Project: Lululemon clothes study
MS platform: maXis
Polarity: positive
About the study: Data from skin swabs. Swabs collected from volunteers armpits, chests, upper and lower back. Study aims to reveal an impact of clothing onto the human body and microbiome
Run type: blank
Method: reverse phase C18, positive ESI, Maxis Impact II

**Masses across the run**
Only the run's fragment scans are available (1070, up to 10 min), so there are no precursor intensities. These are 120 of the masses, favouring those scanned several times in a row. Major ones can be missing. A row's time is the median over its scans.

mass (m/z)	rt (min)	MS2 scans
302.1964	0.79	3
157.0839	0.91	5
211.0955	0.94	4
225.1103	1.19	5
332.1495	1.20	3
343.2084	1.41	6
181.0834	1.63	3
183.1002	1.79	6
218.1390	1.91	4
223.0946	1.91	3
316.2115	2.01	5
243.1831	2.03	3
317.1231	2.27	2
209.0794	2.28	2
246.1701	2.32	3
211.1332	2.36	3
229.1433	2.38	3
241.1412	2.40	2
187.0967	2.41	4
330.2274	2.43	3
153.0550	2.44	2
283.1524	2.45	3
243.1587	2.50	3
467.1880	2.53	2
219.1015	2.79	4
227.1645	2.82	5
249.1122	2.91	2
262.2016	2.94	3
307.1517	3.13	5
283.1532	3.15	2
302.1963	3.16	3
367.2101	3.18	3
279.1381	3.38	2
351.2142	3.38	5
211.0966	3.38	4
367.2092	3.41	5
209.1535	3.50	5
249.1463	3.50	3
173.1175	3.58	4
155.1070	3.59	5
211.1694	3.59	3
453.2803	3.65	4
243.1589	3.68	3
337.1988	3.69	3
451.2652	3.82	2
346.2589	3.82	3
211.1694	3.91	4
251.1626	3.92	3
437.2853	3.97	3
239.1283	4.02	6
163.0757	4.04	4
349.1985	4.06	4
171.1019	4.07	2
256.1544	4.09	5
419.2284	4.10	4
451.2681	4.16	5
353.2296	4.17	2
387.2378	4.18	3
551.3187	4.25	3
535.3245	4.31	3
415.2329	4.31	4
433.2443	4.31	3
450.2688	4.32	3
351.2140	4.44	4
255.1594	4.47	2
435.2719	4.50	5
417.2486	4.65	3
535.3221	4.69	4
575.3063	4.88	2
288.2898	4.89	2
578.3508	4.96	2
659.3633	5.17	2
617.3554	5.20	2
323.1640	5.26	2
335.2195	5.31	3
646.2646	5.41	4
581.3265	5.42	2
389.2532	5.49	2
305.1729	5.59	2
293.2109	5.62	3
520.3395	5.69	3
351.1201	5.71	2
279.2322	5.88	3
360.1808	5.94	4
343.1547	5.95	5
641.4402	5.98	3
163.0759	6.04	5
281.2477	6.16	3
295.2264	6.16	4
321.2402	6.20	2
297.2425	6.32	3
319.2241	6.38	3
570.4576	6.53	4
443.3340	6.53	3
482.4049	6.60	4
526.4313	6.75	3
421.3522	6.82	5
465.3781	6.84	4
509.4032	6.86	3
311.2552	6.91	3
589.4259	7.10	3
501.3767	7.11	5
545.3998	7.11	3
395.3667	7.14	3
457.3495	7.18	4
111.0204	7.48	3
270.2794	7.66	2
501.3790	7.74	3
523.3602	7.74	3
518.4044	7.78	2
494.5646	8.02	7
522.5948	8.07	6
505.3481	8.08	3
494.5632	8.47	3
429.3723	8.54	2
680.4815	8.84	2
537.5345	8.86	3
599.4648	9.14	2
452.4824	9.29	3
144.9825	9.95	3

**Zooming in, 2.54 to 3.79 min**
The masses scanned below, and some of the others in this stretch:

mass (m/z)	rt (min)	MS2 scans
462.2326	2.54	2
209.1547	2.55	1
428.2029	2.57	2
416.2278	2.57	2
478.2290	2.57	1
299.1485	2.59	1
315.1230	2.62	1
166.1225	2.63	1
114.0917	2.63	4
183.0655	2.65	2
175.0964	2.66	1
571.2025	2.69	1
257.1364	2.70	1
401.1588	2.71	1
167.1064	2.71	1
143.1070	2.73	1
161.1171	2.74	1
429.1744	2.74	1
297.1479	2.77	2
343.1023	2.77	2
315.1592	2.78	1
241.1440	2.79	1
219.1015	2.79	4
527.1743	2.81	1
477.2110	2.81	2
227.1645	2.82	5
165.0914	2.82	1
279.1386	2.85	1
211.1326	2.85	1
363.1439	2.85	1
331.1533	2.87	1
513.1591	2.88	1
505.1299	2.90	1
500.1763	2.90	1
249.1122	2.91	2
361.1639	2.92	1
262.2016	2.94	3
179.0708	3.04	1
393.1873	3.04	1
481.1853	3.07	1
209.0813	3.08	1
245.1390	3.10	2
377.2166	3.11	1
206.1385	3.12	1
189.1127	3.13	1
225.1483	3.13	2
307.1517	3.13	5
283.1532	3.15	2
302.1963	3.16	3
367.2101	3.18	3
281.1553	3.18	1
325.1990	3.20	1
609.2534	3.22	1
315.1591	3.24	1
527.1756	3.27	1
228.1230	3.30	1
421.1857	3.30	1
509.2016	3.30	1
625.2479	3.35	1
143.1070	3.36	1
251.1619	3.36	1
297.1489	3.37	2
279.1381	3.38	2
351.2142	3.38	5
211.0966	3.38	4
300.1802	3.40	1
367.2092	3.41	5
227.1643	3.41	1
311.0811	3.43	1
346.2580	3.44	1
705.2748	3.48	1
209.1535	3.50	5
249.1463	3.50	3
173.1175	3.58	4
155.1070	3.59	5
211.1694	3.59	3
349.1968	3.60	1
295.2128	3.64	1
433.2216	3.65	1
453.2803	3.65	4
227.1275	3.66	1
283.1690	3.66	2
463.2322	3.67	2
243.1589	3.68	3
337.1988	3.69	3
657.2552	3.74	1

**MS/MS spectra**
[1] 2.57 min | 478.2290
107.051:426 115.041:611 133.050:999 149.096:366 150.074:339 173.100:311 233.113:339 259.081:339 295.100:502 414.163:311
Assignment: Ion formula C21H36NO11+; adduct and structure open. (p = 0.92).
Assigned peaks:
295.100 C11H19O9+
259.081 C11H15O7+
149.096 C10H13O+
133.050 C5H9O4+
115.041 C5H7O3+
107.051 C7H7O+

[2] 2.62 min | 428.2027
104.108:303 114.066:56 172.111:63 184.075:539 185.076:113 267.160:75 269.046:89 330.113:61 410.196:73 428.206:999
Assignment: A weak lead: LPC 9:1;O2, C17H34NO9P, [M+H]+. This scan alone may not settle the call. (p = 0.66).
Assigned peaks:
428.206 C17H35NO9P+ precursor
410.196 C17H33NO8P+
330.113 C14H21NO6P+
267.160 C15H23O4+
172.111 C12H14N+
104.108 C5H14NO+

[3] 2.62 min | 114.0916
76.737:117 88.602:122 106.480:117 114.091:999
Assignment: Ion formula C6H12NO+; adduct and structure open. This scan alone may not settle the call.

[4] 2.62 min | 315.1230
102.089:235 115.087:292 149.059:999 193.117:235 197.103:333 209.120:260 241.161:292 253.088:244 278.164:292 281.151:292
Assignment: Tentative composition C18H19O5+. This scan alone may not settle the call. Some main peaks are unassigned, so the spectrum may be mixed.

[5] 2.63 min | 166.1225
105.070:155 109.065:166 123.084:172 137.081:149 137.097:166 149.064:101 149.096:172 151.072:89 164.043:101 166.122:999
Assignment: Tentative composition C10H16NO+. (p = 0.81).
Assigned peaks:
166.122 C10H16NO+ precursor
149.096 C10H13O+
137.097 C9H13O+
109.065 C7H9O+
105.070 C8H9+

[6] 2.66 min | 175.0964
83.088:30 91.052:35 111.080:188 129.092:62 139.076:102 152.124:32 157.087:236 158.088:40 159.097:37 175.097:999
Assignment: Likely formula C8H14O4 ([M+H]+, ion C8H15O4+). (p = 0.83).
Assigned peaks:
175.097 C8H15O4+ precursor
157.087 C8H13O3+
139.076 C8H11O2+
129.092 C7H13O2+
111.080 C7H11O+

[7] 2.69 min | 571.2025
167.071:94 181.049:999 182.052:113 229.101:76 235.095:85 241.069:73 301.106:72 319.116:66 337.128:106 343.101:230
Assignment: Tentative composition C26H35O14+. (p = 0.57).
Assigned peaks:
343.101 C15H19O9+
337.128 C17H21O7+
319.116 C17H19O6+
301.106 C17H17O5+
241.069 C11H13O6+
235.095 C13H15O4+
229.101 C18H13+
181.049 C9H9O4+
167.071 C9H11O3+

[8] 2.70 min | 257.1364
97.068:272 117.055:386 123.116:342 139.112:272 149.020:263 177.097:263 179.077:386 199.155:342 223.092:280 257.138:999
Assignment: Tentative composition C11H22NaO5+. This ion alone may not settle the call. Some main peaks are unassigned, so the spectrum may be mixed.

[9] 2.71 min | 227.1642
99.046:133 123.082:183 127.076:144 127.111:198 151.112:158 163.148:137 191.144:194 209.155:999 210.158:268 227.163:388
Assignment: Ion formula C13H23O3+; adduct and structure open. (p = 0.94).
Assigned peaks:
227.163 C13H23O3+ precursor
209.155 C13H21O2+
191.144 C13H19O+
163.148 C12H19+
151.112 C10H15O+
127.111 C8H15O+
127.076 C7H11O2+
123.082 C8H11O+
99.046 C5H7O2+

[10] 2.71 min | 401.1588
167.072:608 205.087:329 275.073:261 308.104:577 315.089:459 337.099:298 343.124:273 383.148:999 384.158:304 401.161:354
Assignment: Tentative composition C22H25O7+. This scan alone may not settle the call. (p = 0.71).
Assigned peaks:
401.161 C22H25O7+ precursor
383.148 C22H23O6+
315.089 C17H15O6+
205.087 C12H13O3+
167.072 C9H11O3+

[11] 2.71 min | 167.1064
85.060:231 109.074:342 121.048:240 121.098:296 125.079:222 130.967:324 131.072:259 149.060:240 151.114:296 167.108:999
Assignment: Likely formula C10H14O2 ([M+H]+, ion C10H15O2+).

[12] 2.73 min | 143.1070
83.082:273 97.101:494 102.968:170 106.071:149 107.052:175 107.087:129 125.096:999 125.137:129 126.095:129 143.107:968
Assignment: Likely formula C8H14O2 ([M+H]+, ion C8H15O2+). This scan alone may not settle the call. (p = 0.92).
Possible structures for C8H14O2 [M+H]+ (probability):
0.09 gamma-Octanolactone, CCCCC1CCC(=O)O1
0.04 3,6-Octanedione, CCC(=O)CCC(=O)CC
0.03 6-methylheptane-2,5-dione, CC(=O)CCC(=O)C(C)C
0.03 3-methylheptane-2,6-dione, CC(=O)CCC(C)C(C)=O
0.03 2,5-Octanedione, CCCC(=O)CCC(C)=O
0.78 none of these
Assigned peaks:
143.107 C8H15O2+ precursor
125.096 C8H13O+
107.087 C8H11+
97.101 C7H13+

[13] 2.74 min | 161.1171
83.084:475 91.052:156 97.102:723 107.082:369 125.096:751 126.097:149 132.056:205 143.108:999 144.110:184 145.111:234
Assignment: Likely formula C8H16O3 ([M+H]+, ion C8H17O3+). (p = 0.96).
Possible structures for C8H16O3 [M+H]+ (probability):
0.26 3-Hydroxyoctanoic acid, CCCCCC(O)CC(=O)O
0.18 8-Hydroxyoctanoic acid, O=C(O)CCCCCCCO
0.10 7-Hydroxyoctanoic acid, CC(O)CCCCCC(=O)O
0.46 none of these
Assigned peaks:
143.108 C8H15O2+
125.096 C8H13O+
97.102 C7H13+
83.084 C6H11+

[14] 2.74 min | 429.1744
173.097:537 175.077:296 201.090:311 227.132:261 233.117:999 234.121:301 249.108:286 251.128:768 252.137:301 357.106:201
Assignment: Precursor loses C6H12O6 to 249.108.

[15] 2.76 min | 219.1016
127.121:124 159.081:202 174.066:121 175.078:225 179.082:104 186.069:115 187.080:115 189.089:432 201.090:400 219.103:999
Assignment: Ion formula C13H15O3+; adduct and structure open. (p = 0.98).
Assigned peaks:
219.103 C13H15O3+ precursor
201.090 C13H13O2+
189.089 C12H13O2+
159.081 C11H11O+

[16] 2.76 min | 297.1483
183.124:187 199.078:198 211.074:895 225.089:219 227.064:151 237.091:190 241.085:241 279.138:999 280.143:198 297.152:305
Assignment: Ion formula C19H21O3+; adduct and structure open. (p = 0.94).
Assigned peaks:
279.138 C19H19O2+
241.085 C15H13O3+
237.091 C16H13O2+
225.089 C15H13O2+
211.074 C14H11O2+

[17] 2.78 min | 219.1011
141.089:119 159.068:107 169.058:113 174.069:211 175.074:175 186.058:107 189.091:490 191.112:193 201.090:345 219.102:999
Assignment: Tentative composition C13H15O3+.

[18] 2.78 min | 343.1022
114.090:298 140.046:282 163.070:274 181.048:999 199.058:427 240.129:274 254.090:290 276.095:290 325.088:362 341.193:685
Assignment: Tentative composition C15H19O9+. This scan alone may not settle the call. Some main peaks are unassigned, so the spectrum may be mixed.

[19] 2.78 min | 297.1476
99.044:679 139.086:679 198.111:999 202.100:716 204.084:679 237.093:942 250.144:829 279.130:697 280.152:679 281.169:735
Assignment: Tentative composition C19H21O3+. This scan alone may not settle the call. Some main peaks are unassigned, so the spectrum may be mixed.

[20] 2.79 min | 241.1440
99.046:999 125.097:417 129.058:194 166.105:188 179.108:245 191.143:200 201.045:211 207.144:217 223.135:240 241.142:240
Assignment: Tentative composition C13H21O4+. Some main peaks are unassigned, so the spectrum may be mixed.

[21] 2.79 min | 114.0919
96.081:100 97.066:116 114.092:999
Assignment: Likely formula C6H11NO ([M+H]+, ion C6H12NO+). This scan alone may not settle the call. (p = 0.73).
Assigned peaks:
114.092 C6H12NO+ precursor
97.066 C6H9O+
96.081 C6H10N+

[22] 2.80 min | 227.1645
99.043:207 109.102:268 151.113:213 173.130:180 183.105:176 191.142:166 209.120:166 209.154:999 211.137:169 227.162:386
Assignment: Ion formula C13H23O3+; adduct and structure open. (p = 0.94).
Assigned peaks:
227.162 C13H23O3+ precursor
209.154 C13H21O2+
191.142 C13H19O+
151.113 C10H15O+
109.102 C8H13+
99.043 C5H7O2+

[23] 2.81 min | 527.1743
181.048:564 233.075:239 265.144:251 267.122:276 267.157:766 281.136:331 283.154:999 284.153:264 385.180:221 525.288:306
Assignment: Tentative composition C24H31O13+. This scan alone may not settle the call. (p = 0.78).
Assigned peaks:
283.154 C15H23O5+
281.136 C15H21O5+
267.157 C15H23O4+
267.122 C14H19O5+
265.144 C15H21O4+
181.048 C9H9O4+

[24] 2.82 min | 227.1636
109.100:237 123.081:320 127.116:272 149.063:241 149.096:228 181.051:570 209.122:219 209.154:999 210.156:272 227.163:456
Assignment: Tentative composition C13H23O3+.

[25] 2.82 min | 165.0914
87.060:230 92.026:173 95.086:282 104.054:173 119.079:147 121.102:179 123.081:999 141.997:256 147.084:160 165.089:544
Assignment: Likely formula C10H12O2 ([M+H]+, ion C10H13O2+). (p = 0.74).
Possible structures for C10H12O2 [M+H]+ (probability):
0.10 6-acetyl-2,6-dimethylcyclohexa-2,4-dien-1-one, CC(=O)C1(C)C=CC=C(C)C1=O
0.90 none of these
Assigned peaks:
165.089 C10H13O2+ precursor
123.081 C8H11O+
121.102 C9H13+
95.086 C7H11+

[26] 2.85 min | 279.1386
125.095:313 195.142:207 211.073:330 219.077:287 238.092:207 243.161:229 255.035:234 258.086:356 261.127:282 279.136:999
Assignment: Tentative composition C19H19O2+. This ion alone may not settle the call. Some main peaks are unassigned, so the spectrum may be mixed.

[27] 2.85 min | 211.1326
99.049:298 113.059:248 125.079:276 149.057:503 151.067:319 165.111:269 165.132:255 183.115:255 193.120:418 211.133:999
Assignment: Tentative composition C12H19O3+. Some main peaks are unassigned, so the spectrum may be mixed.

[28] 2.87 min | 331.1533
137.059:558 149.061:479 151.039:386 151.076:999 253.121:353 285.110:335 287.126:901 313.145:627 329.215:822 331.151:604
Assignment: Ion formula C19H23O5+; adduct and structure open. (p = 0.90).
Assigned peaks:
331.151 C19H23O5+ precursor
313.145 C19H21O4+
287.126 C17H19O4+
285.110 C17H17O4+
253.121 C17H17O2+
151.076 C9H11O2+
151.039 C8H7O3+
149.061 C9H9O2+
137.059 C8H9O2+

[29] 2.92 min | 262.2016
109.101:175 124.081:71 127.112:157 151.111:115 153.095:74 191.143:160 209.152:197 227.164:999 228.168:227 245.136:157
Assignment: Likely formula C13H24O4 ([M+NH4]+, ion C13H28NO4+). (p = 0.95).
Assigned peaks:
227.164 C13H23O3+
209.152 C13H21O2+
191.143 C13H19O+
151.111 C10H15O+
127.112 C8H15O+
109.101 C8H13+

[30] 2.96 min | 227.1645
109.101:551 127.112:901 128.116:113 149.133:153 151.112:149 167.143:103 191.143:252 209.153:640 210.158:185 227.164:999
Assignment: Ion formula C13H23O3+; adduct and structure open. (p = 1.00).
Assigned peaks:
227.164 C13H23O3+ precursor
209.153 C13H21O2+
191.143 C13H19O+
167.143 C11H19O+
151.112 C10H15O+
149.133 C11H17+
127.112 C8H15O+
109.101 C8H13+

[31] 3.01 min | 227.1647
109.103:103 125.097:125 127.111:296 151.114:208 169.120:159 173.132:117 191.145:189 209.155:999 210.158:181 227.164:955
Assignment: Likely formula C13H22O3 ([M+H]+, ion C13H23O3+). (p = 0.91).
Assigned peaks:
227.164 C13H23O3+ precursor
209.155 C13H21O2+
173.132 C13H17+
169.120 C10H17O2+
127.111 C8H15O+
125.097 C8H13O+
109.103 C8H13+

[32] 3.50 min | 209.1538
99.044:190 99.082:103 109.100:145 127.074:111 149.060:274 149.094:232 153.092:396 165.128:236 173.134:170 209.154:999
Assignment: Ion formula C13H21O2+; adduct and structure open. (p = 0.97).
Assigned peaks:
209.154 C13H21O2+ precursor
173.134 C13H17+
165.128 C11H17O+
153.092 C9H13O2+
127.074 C7H11O2+
109.100 C8H13+
99.082 C6H11O+
99.044 C5H7O2+

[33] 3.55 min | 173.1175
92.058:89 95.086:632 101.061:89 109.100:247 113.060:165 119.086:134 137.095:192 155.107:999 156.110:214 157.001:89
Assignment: Likely formula C9H16O3 ([M+H]+, ion C9H17O3+). (p = 0.94).
Possible structures for C9H16O3 [M+H]+ (probability):
0.20 4-oxononanoic acid, CCCCCC(=O)CCC(=O)O
0.06 6-(2-hydroxybutyl)oxan-2-one, CCC(O)CC1CCCC(=O)O1
0.74 none of these
Assigned peaks:
155.107 C9H15O2+
137.095 C9H13O+
119.086 C9H11+
113.060 C6H9O2+
109.100 C8H13+
101.061 C5H9O2+
95.086 C7H11+

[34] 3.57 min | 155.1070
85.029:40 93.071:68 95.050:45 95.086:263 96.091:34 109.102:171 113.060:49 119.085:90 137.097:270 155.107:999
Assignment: Comes out with scan 33, and together they fit one molecule, C9H16O3, as [M+H]+ there and [M+H-H2O]+ here. That would make the ion C9H15O2+.
Assigned peaks:
155.107 C9H15O2+ precursor
137.097 C9H13O+
119.085 C9H11+
113.060 C6H9O2+
109.102 C8H13+
95.086 C7H11+
95.050 C6H7O+
93.071 C7H9+
85.029 C4H5O2+

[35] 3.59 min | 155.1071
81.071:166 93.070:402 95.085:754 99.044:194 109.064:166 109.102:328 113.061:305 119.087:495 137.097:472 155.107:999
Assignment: Appears at about the same time as scan 33, and the two masses fit one molecule, C9H16O3, as [M+H]+ there and [M+H-H2O]+ here. The ion is then C9H15O2+.
Assigned peaks:
155.107 C9H15O2+ precursor
137.097 C9H13O+
119.087 C9H11+
113.061 C6H9O2+
109.102 C8H13+
109.064 C7H9O+
99.044 C5H7O2+
95.085 C7H11+
93.070 C7H9+
81.071 C6H9+

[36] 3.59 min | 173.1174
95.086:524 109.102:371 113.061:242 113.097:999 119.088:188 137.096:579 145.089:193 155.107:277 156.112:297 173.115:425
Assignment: Likely formula C9H16O3 ([M+H]+, ion C9H17O3+). (p = 0.90).
Assigned peaks:
155.107 C9H15O2+
137.096 C9H13O+
113.097 C7H13O+
113.061 C6H9O2+
109.102 C8H13+
95.086 C7H11+

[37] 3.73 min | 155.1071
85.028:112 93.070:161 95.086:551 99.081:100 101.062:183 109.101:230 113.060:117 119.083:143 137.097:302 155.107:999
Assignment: Elutes with scan 33, and together they fit one molecule, C9H16O3, as [M+H]+ there and [M+H-H2O]+ here. That would make the ion C9H15O2+.
Possible structures for C9H14O2 [M+H]+ (probability):
0.33 Octahydrocoumarin, trans-(-)-, O=C1CCC2CCCCC2O1
0.18 5-pent-1-enyloxolan-2-one, CCCC=CC1CCC(=O)O1
0.05 5-(3-methylbut-1-enyl)oxolan-2-one, CC(C)C=CC1CCC(=O)O1
0.03 5-(2,2-dimethylcyclopropyl)oxolan-2-one, CC1(C)CC1C1CCC(=O)O1
0.41 none of these
Assigned peaks:
155.107 C9H15O2+ precursor
137.097 C9H13O+
113.060 C6H9O2+
109.101 C8H13+
99.081 C6H11O+
95.086 C7H11+
93.070 C7H9+
85.028 C4H5O2+

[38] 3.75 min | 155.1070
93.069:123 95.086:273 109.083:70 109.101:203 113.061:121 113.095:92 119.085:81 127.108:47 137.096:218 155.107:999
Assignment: This mass peaks at the same time as that of scan 33, and the two masses fit one molecule, C9H16O3, as [M+H]+ there and [M+H-H2O]+ here. The ion is then C9H15O2+.
Assigned peaks:
155.107 C9H15O2+ precursor
137.096 C9H13O+
119.085 C9H11+
113.095 C7H13O+
113.061 C6H9O2+
109.101 C8H13+
95.086 C7H11+
93.069 C7H9+

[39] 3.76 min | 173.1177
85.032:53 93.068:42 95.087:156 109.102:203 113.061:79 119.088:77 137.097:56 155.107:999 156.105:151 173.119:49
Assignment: Ion formula C9H17O3+; adduct and structure open. (p = 1.00).
Assigned peaks:
173.119 C9H17O3+ precursor
155.107 C9H15O2+
137.097 C9H13O+
113.061 C6H9O2+
109.102 C8H13+
95.087 C7H11+

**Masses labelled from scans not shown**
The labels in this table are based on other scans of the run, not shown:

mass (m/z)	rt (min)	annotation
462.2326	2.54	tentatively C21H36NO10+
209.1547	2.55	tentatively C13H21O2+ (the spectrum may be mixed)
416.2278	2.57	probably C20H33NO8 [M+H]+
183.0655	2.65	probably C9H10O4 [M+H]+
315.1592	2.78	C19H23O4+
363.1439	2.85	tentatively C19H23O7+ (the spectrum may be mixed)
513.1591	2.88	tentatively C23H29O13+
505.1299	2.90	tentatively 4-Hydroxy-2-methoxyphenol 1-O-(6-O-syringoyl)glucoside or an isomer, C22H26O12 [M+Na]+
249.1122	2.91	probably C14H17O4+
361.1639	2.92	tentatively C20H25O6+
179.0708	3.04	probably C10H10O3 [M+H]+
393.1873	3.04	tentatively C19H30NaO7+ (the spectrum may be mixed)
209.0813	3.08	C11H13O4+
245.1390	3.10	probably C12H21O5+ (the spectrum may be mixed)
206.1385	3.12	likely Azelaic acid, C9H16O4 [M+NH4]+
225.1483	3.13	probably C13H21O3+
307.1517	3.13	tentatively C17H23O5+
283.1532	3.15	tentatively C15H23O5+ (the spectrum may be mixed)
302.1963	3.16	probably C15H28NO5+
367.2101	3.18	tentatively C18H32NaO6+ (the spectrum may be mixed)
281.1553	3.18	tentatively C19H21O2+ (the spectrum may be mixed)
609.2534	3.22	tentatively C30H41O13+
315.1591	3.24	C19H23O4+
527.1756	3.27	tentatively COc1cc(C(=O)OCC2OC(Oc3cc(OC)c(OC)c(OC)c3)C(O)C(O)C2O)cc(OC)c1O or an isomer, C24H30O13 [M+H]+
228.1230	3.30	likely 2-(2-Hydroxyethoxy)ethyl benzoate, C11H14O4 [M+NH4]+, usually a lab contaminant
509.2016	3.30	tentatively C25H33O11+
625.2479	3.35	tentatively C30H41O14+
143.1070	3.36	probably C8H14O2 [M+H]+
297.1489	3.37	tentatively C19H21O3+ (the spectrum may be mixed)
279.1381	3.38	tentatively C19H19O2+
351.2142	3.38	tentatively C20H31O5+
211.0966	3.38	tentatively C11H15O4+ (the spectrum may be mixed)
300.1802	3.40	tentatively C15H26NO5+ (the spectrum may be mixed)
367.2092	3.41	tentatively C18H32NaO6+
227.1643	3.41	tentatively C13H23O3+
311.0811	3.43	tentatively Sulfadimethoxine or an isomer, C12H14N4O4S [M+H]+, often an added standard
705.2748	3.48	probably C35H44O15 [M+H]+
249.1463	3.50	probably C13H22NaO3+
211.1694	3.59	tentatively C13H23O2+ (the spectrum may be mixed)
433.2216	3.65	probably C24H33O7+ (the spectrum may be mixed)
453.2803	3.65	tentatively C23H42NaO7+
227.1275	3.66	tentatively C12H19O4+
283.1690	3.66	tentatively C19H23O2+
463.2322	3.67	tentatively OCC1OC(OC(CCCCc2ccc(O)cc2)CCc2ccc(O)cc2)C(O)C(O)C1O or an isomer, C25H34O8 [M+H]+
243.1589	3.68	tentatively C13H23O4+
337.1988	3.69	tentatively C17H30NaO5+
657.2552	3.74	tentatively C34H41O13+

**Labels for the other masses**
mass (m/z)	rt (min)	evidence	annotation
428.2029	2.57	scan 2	tentatively LPC 9:1;O2, C17H34NO9P [M+H]+
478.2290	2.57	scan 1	C21H36NO11+
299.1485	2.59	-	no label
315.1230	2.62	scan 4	tentatively C18H19O5+ (the spectrum may be mixed)
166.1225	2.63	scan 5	tentatively C10H16NO+
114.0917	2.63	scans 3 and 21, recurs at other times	probably C6H11NO [M+H]+ (perhaps background, or a peak's tail)
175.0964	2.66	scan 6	probably C8H14O4 [M+H]+
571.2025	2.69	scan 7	tentatively C26H35O14+
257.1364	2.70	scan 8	tentatively C11H22NaO5+ (the spectrum may be mixed)
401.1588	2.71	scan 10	tentatively C22H25O7+
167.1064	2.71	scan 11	probably C10H14O2 [M+H]+
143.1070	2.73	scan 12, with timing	probably [M+H-H2O]+ of the molecule that gives 161.1171 (C8H16O3)
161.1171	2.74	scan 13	probably C8H16O3 [M+H]+
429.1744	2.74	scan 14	no label
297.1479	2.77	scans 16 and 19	C19H21O3+
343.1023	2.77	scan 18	tentatively C15H19O9+ (the spectrum may be mixed)
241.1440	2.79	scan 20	tentatively C13H21O4+ (the spectrum may be mixed)
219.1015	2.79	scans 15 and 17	C13H15O3+
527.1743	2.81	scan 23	tentatively C24H31O13+
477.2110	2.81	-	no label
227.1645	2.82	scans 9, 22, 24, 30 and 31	probably C13H22O3 [M+H]+
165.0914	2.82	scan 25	probably C10H12O2 [M+H]+
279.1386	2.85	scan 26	tentatively C19H19O2+ (the spectrum may be mixed)
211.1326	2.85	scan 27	tentatively C12H19O3+ (the spectrum may be mixed)
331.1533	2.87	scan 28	C19H23O5+
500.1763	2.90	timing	probably [M+NH4]+ of the molecule that gives 505.1299 (C22H26O12)
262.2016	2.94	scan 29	probably C13H24O4 [M+NH4]+
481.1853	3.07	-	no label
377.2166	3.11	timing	probably [2M+H]+ of the molecule that gives 206.1385 (likely Azelaic acid)
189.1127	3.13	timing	probably [M+H]+ of the molecule that gives 206.1385 (likely Azelaic acid)
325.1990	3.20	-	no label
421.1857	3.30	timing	probably [2M+H]+ of the molecule that gives 228.1230 (likely 2-(2-Hydroxyethoxy)ethyl benzoate), usually a lab contaminant
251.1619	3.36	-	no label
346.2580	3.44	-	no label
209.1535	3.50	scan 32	C13H21O2+
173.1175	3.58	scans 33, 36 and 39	probably C9H16O3 [M+H]+
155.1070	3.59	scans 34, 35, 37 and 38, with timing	probably [M+H-H2O]+ of the molecule that gives 173.1175 (C9H16O3)
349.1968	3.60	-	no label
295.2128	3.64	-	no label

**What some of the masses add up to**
- At 2.74 min, 2 masses probably come from one molecule, C8H16O3: 161.1171 [M+H]+ and 143.1070 [M+H-H2O]+.
- At 2.90 min, 2 masses probably come from one molecule, tentatively 4-Hydroxy-2-methoxyphenol 1-O-(6-O-syringoyl)glucoside or an isomer (C22H26O12): 505.1299 [M+Na]+ and 500.1763 [M+NH4]+.
- At 3.12 min, 3 masses probably come from one molecule, likely Azelaic acid (C9H16O4): 206.1385 [M+NH4]+, 189.1127 [M+H]+ and 377.2166 [2M+H]+.
- At 3.30 min, 2 masses probably come from one molecule, likely 2-(2-Hydroxyethoxy)ethyl benzoate (C11H14O4), usually a lab contaminant: 228.1230 [M+NH4]+ and 421.1857 [2M+H]+.
- At 3.58 min, 2 masses probably come from one molecule, C9H16O3: 173.1175 [M+H]+ and 155.1070 [M+H-H2O]+.